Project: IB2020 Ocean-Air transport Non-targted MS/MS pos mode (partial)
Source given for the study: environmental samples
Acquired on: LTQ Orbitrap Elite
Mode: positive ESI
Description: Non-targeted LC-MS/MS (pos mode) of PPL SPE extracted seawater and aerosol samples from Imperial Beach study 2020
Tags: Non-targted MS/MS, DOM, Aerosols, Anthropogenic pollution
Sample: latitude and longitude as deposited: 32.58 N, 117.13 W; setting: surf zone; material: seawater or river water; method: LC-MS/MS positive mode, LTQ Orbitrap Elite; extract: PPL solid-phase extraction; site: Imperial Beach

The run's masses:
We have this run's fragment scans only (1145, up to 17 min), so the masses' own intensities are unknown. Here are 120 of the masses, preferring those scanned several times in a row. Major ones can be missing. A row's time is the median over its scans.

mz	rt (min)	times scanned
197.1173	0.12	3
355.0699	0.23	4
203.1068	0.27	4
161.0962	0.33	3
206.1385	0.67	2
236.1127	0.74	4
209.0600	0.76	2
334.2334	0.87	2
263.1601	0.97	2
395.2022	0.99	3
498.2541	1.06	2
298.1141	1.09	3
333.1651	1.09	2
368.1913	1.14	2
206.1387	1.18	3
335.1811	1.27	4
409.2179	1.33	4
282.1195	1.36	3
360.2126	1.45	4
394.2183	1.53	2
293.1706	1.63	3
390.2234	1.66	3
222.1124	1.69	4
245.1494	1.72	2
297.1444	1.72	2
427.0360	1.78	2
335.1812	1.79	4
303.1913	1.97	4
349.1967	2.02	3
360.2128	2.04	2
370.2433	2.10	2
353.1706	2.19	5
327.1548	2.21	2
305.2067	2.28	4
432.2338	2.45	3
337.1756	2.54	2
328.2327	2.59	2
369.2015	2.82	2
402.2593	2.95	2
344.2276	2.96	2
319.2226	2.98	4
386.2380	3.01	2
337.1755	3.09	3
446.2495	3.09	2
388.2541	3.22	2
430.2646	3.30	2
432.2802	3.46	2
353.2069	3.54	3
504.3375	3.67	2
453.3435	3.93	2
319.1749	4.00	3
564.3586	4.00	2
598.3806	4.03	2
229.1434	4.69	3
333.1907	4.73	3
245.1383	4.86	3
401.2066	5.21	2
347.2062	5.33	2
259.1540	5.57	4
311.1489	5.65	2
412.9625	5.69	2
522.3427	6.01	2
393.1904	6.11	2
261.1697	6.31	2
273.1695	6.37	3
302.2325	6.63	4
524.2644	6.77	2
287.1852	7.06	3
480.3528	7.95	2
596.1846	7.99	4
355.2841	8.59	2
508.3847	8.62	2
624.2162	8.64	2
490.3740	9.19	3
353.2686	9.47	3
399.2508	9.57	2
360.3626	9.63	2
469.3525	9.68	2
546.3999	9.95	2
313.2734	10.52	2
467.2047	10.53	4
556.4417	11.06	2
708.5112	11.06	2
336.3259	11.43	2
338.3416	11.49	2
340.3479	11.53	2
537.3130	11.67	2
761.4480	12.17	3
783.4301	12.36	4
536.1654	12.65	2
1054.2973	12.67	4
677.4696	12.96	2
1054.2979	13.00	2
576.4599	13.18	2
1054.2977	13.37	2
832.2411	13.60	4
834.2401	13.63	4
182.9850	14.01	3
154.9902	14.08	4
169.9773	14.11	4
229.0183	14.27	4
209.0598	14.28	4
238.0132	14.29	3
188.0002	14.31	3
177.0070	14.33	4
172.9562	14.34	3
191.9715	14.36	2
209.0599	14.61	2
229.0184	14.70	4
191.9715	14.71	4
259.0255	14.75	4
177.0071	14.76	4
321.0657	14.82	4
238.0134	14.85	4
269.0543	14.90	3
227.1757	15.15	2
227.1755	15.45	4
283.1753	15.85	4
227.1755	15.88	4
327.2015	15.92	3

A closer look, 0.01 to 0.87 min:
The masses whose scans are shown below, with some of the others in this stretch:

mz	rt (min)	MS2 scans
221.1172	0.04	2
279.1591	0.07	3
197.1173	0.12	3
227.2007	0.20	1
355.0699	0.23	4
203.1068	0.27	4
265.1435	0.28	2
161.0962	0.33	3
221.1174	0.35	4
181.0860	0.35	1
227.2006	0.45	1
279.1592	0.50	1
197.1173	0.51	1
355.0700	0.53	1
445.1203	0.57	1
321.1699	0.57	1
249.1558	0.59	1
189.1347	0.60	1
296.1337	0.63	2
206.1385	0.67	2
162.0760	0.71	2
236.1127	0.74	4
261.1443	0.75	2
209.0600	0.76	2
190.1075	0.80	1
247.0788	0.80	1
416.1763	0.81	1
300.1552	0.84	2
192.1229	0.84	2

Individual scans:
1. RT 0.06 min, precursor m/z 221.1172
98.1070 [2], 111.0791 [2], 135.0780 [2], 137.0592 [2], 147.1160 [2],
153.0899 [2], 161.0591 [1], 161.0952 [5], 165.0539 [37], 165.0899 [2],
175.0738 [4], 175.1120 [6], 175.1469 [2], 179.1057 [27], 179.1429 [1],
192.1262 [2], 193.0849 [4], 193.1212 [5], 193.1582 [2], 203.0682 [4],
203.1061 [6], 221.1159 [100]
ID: Ion formula C13H17O3+; adduct and structure open. (p = 1.00).
Peak formulas, by exact mass:
- 111.0791 C7H11O+ loss of C6H6O2
- 137.0592 C8H9O2+ loss of C5H8O
- 147.1160 C11H15+ loss of C2H2O3
- 153.0899 C9H13O2+ loss of C4H4O
- 161.0952 C11H13O+ loss of C2H4O2
- 165.0539 C9H9O3+ loss of C4H8
- 165.0899 C10H13O2+ loss of C3H4O
- 175.0738 C11H11O2+ loss of C2H6O
- 179.1057 C11H15O2+ loss of C2H2O
- 193.0849 C11H13O3+ loss of C2H4
- 193.1212 C12H17O2+ loss of CO
- 203.1061 C13H15O2+ loss of H2O
- 221.1159 precursor

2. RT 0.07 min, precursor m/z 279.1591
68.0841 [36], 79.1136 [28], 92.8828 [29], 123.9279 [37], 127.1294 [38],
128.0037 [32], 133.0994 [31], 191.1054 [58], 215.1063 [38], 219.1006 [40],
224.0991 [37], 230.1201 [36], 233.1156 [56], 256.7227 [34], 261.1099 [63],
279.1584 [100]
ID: Likely formula C16H22O4 ([M+H]+, ion C16H23O4+).

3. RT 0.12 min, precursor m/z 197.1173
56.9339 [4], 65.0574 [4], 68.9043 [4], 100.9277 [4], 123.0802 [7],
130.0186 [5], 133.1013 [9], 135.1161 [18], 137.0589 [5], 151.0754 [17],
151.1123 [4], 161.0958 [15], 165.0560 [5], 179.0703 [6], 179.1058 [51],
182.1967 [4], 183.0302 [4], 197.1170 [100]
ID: [M+H]+ of C11H16O3; best candidate, uncertain: Loliolide, CC1(C)CC(O)CC2(C)OC(=O)C=C12. (p = 0.59).
Peak formulas, by exact mass:
- 123.0802 C8H11O+ loss of C3H6O2
- 133.1013 C10H13+ loss of CH2O2 + H2O
- 135.1161 C10H15+ loss of CH2O3
- 137.0589 C8H9O2+ loss of C3H8O
- 151.0754 C9H11O2+ loss of C2H6O
- 161.0958 C11H13O+ loss of 2 H2O
- 179.1058 C11H15O2+ loss of H2O
- 197.1170 precursor
Candidates for C11H16O3 [M+H]+, with the chance of each:
- Loliolide, CC1(C)CC(O)CC2(C)OC(=O)C=C12 59%
- none of these 41%

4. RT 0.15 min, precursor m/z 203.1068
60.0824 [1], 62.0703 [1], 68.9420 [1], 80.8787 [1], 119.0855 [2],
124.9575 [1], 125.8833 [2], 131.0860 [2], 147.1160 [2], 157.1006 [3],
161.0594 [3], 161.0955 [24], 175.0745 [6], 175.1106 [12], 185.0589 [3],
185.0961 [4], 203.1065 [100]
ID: Ion formula C13H15O2+; adduct and structure open. (p = 1.00).
Peak formulas, by exact mass:
- 119.0855 C9H11+ loss of C4H4O2
- 131.0860 C10H11+ loss of C3H4O2
- 147.1160 C11H15+ loss of C2O2
- 157.1006 C12H13+ loss of CH2O2
- 161.0594 C10H9O2+ loss of C3H6
- 161.0955 C11H13O+ loss of C2H2O
- 175.0745 C11H11O2+ loss of C2H4
- 175.1106 C12H15O+ loss of CO
- 185.0961 C13H13O+ loss of H2O
- 203.1065 precursor

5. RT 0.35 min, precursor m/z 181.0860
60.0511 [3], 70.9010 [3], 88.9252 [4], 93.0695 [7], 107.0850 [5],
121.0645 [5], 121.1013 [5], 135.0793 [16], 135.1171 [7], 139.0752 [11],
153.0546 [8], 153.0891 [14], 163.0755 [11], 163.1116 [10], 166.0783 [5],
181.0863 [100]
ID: Likely formula C10H12O3 ([M+H]+, ion C10H13O3+). (p = 0.83).
Peak formulas, by exact mass:
- 93.0695 C7H9+ loss of C3H4O3
- 107.0850 C8H11+ loss of C2H2O3
- 121.0645 C8H9O+ loss of C2H4O2
- 135.0793 C9H11O+ loss of CH2O2
- 139.0752 C8H11O2+ loss of C2H2O
- 153.0546 C8H9O3+ loss of C2H4
- 163.0755 C10H11O2+ loss of H2O
- 181.0863 precursor
Candidates for C10H12O3 [M+H]+, with the chance of each:
- COc1ccc(CCC(=O)O)cc1 11%
- none of these 89%

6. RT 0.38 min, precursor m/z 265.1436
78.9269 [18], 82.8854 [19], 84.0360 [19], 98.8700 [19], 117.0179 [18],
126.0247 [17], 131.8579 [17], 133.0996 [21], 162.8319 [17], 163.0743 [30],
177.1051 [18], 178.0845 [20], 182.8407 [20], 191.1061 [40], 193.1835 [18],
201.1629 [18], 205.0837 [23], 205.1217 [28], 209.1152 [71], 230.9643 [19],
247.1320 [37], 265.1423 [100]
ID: Ion formula C15H21O4+; adduct and structure open.

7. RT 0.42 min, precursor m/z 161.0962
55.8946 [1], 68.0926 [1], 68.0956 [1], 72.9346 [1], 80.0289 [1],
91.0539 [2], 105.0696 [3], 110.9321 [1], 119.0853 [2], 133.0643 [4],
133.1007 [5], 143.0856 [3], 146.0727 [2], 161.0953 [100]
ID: Ion formula C11H13O+; adduct and structure open. (p = 1.00).
Peak formulas, by exact mass:
- 91.0539 C7H7+ loss of C4H6O
- 105.0696 C8H9+ loss of C3H4O
- 119.0853 C9H11+ loss of C2H2O
- 133.0643 C9H9O+ loss of C2H4
- 133.1007 C10H13+ loss of CO
- 143.0856 C11H11+ loss of H2O
- 146.0727 C10H10O+•
- 161.0953 precursor

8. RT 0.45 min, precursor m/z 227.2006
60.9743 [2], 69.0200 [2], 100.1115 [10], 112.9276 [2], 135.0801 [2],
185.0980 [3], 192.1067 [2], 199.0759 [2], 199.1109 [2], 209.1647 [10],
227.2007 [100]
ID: Not annotated.

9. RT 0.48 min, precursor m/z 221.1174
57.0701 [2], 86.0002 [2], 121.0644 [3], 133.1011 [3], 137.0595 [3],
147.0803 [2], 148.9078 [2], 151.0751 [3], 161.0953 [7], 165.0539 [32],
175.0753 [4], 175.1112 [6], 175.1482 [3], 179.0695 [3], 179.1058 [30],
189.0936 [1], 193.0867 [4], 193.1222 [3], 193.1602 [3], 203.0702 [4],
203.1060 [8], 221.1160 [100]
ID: Ion formula C13H17O3+; adduct and structure open. (p = 1.00).
Peak formulas, by exact mass:
- 57.0701 C4H9+ loss of C9H8O3
- 121.0644 C8H9O+ loss of C5H8O2
- 133.1011 C10H13+ loss of C3H4O3
- 137.0595 C8H9O2+ loss of C5H8O
- 147.0803 C10H11O+ loss of C3H6O2
- 151.0751 C9H11O2+ loss of C4H6O
- 161.0953 C11H13O+ loss of C2H4O2
- 165.0539 C9H9O3+ loss of C4H8
- 175.0753 C11H11O2+ loss of C2H6O
- 175.1112 C12H15O+ loss of CH2O2
- 179.0695 C10H11O3+ loss of C3H6
- 179.1058 C11H15O2+ loss of C2H2O
- 193.1222 C12H17O2+ loss of CO
- 203.1060 C13H15O2+ loss of H2O
- 221.1160 precursor

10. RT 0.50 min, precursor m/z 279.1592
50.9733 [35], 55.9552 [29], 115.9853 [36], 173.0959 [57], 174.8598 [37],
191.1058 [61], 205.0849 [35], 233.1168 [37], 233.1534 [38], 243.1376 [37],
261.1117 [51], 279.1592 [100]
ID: Ion formula C16H23O4+; adduct and structure open. (p = 0.98).
Peak formulas, by exact mass:
- 173.0959 C12H13O+ loss of C4H10O3
- 191.1058 C12H15O2+ loss of C4H8O2
- 205.0849 C12H13O3+ loss of C4H10O
- 233.1168 C14H17O3+ loss of C2H6O
- 233.1534 C15H21O2+ loss of CH2O2
- 243.1376 C16H19O2+ loss of 2 H2O
- 279.1592 precursor
Candidates for C16H22O4 [M+H]+, with the chance of each:
- CCCC=C1OC(=O)C2=C1CCC(C(=O)CCC)C2O 14%
- none of these 86%

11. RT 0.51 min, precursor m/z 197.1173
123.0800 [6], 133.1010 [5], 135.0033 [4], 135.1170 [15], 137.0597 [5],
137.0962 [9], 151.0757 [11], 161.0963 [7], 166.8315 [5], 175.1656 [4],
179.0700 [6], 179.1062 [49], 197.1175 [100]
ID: Likely Loliolide, CC1(C)CC(O)CC2(C)OC(=O)C=C12 or a close isomer (C11H16O3, [M+H]+). (p = 0.81). Likely class: Benzofurans.
Peak formulas, by exact mass:
- 123.0800 C8H11O+ loss of C3H6O2
- 133.1010 C10H13+ loss of CH2O2 + H2O
- 135.1170 C10H15+ loss of CH2O3
- 137.0597 C8H9O2+ loss of C3H8O
- 137.0962 C9H13O+ loss of C2H4O2
- 151.0757 C9H11O2+ loss of C2H6O
- 161.0963 C11H13O+ loss of 2 H2O
- 179.1062 C11H15O2+ loss of H2O
- 197.1175 precursor
Candidates for C11H16O3 [M+H]+, with the chance of each:
- Loliolide, CC1(C)CC(O)CC2(C)OC(=O)C=C12 42%
- none of these 58%

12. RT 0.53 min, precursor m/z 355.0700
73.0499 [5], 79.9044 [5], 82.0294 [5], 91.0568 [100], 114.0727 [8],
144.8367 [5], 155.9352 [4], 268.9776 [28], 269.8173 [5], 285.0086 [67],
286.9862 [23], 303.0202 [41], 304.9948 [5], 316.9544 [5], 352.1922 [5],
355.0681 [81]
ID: Reads as siloxane background ion. A better scan would help confirm this. (p = 0.93)

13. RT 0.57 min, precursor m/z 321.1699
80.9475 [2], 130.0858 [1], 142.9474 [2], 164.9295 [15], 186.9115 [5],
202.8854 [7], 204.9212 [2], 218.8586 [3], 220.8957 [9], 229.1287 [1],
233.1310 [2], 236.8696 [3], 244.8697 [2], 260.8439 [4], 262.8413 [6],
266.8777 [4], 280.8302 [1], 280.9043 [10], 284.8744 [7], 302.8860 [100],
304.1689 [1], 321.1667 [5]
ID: Ion formula C18H25O5+; adduct and structure open. A better scan would help confirm this. Much of the strong signal is not assigned to this ion.

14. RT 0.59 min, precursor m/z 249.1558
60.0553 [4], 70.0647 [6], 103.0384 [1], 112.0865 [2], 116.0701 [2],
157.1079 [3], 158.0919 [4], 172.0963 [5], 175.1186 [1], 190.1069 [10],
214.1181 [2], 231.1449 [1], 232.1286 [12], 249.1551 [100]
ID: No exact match. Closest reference: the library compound, CCCOC(=O)C(N)CCCN=C(N)N ([M+H]+ 217.1659), shifted by +31.9898 (+O2). 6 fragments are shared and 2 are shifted. Ion C9H21N4O4+, neutral C9H20N4O4. Probably two more oxygens; the site is not known. Treat the relationship as a lead only.
Peak formulas, by exact mass:
- 70.0647 C4H8N+ loss of C5H13N3O4
- 112.0865 C5H10N3+ loss of C4H11NO4
- 116.0701 C5H10NO2+ loss of C4H11N3O2
- 157.1079 C6H13N4O+ loss of C3H8O3
- 158.0919 C6H12N3O2+ loss of C3H9NO2
- 190.1069 C8H16NO4+ loss of CH5N3
- 232.1286 C9H18N3O4+ loss of NH3
- 249.1551 precursor

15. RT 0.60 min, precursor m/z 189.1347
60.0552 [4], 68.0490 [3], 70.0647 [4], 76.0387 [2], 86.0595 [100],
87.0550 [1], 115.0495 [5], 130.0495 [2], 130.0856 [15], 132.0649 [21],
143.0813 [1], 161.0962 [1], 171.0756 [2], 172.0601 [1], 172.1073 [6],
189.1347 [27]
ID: Likely formula C7H16N4O2 ([M+H]+, ion C7H17N4O2+). (p = 0.92). Likely class: Carboxylic acids and derivatives.
Peak formulas, by exact mass:
- 70.0647 C4H8N+ loss of C3H9N3O2
- 86.0595 C4H8NO+ loss of C3H9N3O
- 115.0495 C4H7N2O2+ loss of C3H10N2
- 130.0856 C6H12NO2+ loss of CH5N3
- 172.1073 C7H14N3O2+ loss of NH3
- 189.1347 precursor
Candidates for C7H16N4O2 [M+H]+, with the chance of each:
- Homoarginine, N=C(N)NCCCCC(N)C(=O)O 34%
- Arginine methyl ester, COC(=O)C(N)CCCN=C(N)N 3%
- none of these 63%

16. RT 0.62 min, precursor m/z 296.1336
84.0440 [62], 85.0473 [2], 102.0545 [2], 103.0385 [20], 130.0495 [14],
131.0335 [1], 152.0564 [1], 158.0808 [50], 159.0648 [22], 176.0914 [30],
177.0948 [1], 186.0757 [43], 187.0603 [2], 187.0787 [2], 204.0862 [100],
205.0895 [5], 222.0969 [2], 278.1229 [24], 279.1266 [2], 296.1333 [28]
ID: [M+H]+ of C11H21NO8; best candidate, uncertain: bis(2,3-dihydroxypropyl) (2S)-2-aminopentanedioate, NC(CCC(=O)OCC(O)CO)C(=O)OCC(O)CO. (p = 0.63). Likely class: Carboxylic acids and derivatives.
Peak formulas, by exact mass:
- 84.0440 C4H6NO+
- 103.0385 C4H7O3+ loss of C7H15NO5
- 130.0495 C5H8NO3+ loss of C6H14O5
- 158.0808 C7H12NO3+ loss of C4H10O5
- 159.0648 C7H11O4+ loss of C4H11NO4
- 176.0914 C7H14NO4+ loss of C4H8O4
- 186.0757 C8H12NO4+
- 204.0862 C8H14NO5+ loss of C3H8O3
- 278.1229 C11H20NO7+ loss of H2O
- 296.1333 precursor
Candidates for C11H21NO8 [M+H]+, with the chance of each:
- bis(2,3-dihydroxypropyl) (2S)-2-aminopentanedioate, NC(CCC(=O)OCC(O)CO)C(=O)OCC(O)CO 63%
- none of these 37%

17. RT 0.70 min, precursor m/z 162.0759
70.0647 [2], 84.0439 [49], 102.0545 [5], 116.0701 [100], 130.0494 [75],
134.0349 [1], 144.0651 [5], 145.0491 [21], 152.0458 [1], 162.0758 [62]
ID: Putatively Glutamic acid gamma methyl ester (C6H11NO4, [M+H]+): COC(=O)CCC(N)C(=O)O A positional isomer or stereoisomer could give the same spectrum.
Peak formulas, by exact mass:
- 84.0439 C4H6NO+ loss of C2H6O3
- 102.0545 C4H8NO2+ loss of C2H4O2
- 116.0701 C5H10NO2+ loss of CH2O2
- 130.0494 C5H8NO3+ loss of CH4O
- 144.0651 C6H10NO3+ loss of H2O
- 145.0491 C6H9O4+ loss of NH3
- 162.0758 precursor

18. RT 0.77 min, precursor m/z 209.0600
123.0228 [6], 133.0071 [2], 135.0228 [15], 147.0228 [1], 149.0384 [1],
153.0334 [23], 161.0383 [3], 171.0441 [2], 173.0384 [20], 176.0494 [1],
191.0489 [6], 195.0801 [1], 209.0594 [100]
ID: Precursor ion composition C14H9O2+; no structure assigned.
Peak formulas, by exact mass:
- 171.0441 C11H7O2+ loss of C3H2
- 209.0594 precursor

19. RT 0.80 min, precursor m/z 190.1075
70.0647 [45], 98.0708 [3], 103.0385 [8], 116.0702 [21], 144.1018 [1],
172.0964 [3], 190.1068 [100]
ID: Ion formula C8H16NO4+; adduct and structure open. (p = 1.00). Likely class: Carboxylic acids and derivatives.
Peak formulas, by exact mass:
- 70.0647 C4H8N+ loss of C4H8O4
- 103.0385 C4H7O3+ loss of C4H9NO
- 116.0702 C5H10NO2+ loss of C3H6O2
- 172.0964 C8H14NO3+ loss of H2O
- 190.1068 precursor

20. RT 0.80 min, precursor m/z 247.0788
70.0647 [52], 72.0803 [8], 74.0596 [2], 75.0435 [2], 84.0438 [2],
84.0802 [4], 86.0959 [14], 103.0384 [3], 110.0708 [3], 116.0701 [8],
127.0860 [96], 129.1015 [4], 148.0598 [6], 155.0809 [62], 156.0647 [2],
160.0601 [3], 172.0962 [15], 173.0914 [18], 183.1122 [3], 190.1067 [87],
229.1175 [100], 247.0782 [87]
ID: By mass alone: 173.0914 C7H13N2O3+, 155.0809 C7H11N2O2+, 127.0860 C6H11N2O+, 116.0701 C5H10NO2+, 72.0803 C4H10N+, 70.0647 C4H8N+.

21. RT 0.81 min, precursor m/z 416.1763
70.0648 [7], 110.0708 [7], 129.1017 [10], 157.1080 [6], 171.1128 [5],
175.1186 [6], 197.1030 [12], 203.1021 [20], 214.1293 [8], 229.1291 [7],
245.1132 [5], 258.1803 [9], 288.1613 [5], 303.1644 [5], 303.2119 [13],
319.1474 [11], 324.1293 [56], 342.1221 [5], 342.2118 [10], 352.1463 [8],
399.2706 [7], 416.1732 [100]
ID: Ion formula C15H30NO12+; adduct and structure open. A better scan would help confirm this.

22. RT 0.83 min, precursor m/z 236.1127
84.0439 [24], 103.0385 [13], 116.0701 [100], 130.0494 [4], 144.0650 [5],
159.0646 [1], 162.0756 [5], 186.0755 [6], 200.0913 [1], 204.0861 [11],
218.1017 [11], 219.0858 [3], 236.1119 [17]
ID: Ion formula C9H18NO6+; adduct and structure open. (p = 1.00). Likely class: Carboxylic acids and derivatives.
Peak formulas, by exact mass:
- 84.0439 C4H6NO+ loss of C5H12O5
- 103.0385 C4H7O3+ loss of C5H11NO3
- 116.0701 C5H10NO2+ loss of C4H8O4
- 130.0494 C5H8NO3+ loss of C4H10O3
- 144.0650 C6H10NO3+ loss of C3H8O3
- 162.0756 C6H12NO4+ loss of C3H6O2
- 186.0755 C8H12NO4+
- 204.0861 C8H14NO5+ loss of CH4O
- 218.1017 C9H16NO5+ loss of H2O
- 236.1119 precursor

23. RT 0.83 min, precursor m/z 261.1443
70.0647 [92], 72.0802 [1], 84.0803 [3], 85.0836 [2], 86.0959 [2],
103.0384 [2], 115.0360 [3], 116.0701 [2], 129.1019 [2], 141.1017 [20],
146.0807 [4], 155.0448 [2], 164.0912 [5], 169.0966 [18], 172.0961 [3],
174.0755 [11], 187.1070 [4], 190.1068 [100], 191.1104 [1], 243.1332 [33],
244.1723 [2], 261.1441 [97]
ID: Likely formula C11H20N2O5 ([M+H]+, ion C11H21N2O5+). (p = 0.99). Likely class: Carboxylic acids and derivatives.
Peak formulas, by exact mass:
- 70.0647 C4H8N+ loss of C7H13NO5
- 141.1017 C7H13N2O+ loss of C4H8O4
- 146.0807 C6H12NO3+ loss of C5H9NO2
- 164.0912 C6H14NO4+ loss of C5H7NO
- 169.0966 C8H13N2O2+ loss of C3H8O3
- 174.0755 C7H12NO4+ loss of C4H9NO
- 187.1070 C8H15N2O3+ loss of C3H6O2
- 190.1068 C8H16NO4+ loss of C3H5NO
- 243.1332 C11H19N2O4+ loss of H2O
- 261.1441 precursor
Candidates for C11H20N2O5 [M+H]+, with the chance of each:
- CC(NC(=O)C1CCCN1)C(=O)OCC(O)CO (in silico) 9%
- CC(N)C(=O)N1CCCC1C(=O)OCC(O)CO (in silico) 3%
- none of these 88%

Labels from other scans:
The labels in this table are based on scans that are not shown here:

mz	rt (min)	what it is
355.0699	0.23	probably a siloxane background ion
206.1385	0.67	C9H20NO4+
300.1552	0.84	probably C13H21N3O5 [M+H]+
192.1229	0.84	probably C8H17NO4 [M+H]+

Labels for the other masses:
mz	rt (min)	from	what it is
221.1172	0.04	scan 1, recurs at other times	C13H17O3+ (perhaps background, or a peak's tail)
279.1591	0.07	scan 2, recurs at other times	probably C16H22O4 [M+H]+ (perhaps background, or a peak's tail)
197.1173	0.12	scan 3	tentatively Loliolide, C11H16O3 [M+H]+
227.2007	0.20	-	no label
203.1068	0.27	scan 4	C13H15O2+
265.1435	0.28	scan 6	probably C15H21O4+
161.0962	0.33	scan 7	C11H13O+
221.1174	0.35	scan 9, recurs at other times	C13H17O3+ (perhaps background, or a peak's tail)
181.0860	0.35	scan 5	probably C10H12O3 [M+H]+
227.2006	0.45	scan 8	no label
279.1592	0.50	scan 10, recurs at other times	C16H23O4+ (perhaps background, or a peak's tail)
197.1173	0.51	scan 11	likely Loliolide or an isomer, C11H16O3 [M+H]+
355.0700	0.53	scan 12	probably a siloxane background ion
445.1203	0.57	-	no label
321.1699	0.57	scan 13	probably C18H25O5+ (the spectrum may be mixed)
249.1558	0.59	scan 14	probably C9H20N4O4 [M+H]+
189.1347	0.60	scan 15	probably C7H16N4O2 [M+H]+
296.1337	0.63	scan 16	tentatively bis(2,3-dihydroxypropyl) (2S)-2-aminopentanedioate, C11H21NO8 [M+H]+
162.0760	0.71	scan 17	putatively Glutamic acid gamma methyl ester, C6H11NO4 [M+H]+
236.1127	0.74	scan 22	C9H18NO6+
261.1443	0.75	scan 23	probably C11H20N2O5 [M+H]+
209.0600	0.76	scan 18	C14H9O2+
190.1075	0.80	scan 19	C8H16NO4+
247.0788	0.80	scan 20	no label
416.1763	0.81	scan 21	probably C15H30NO12+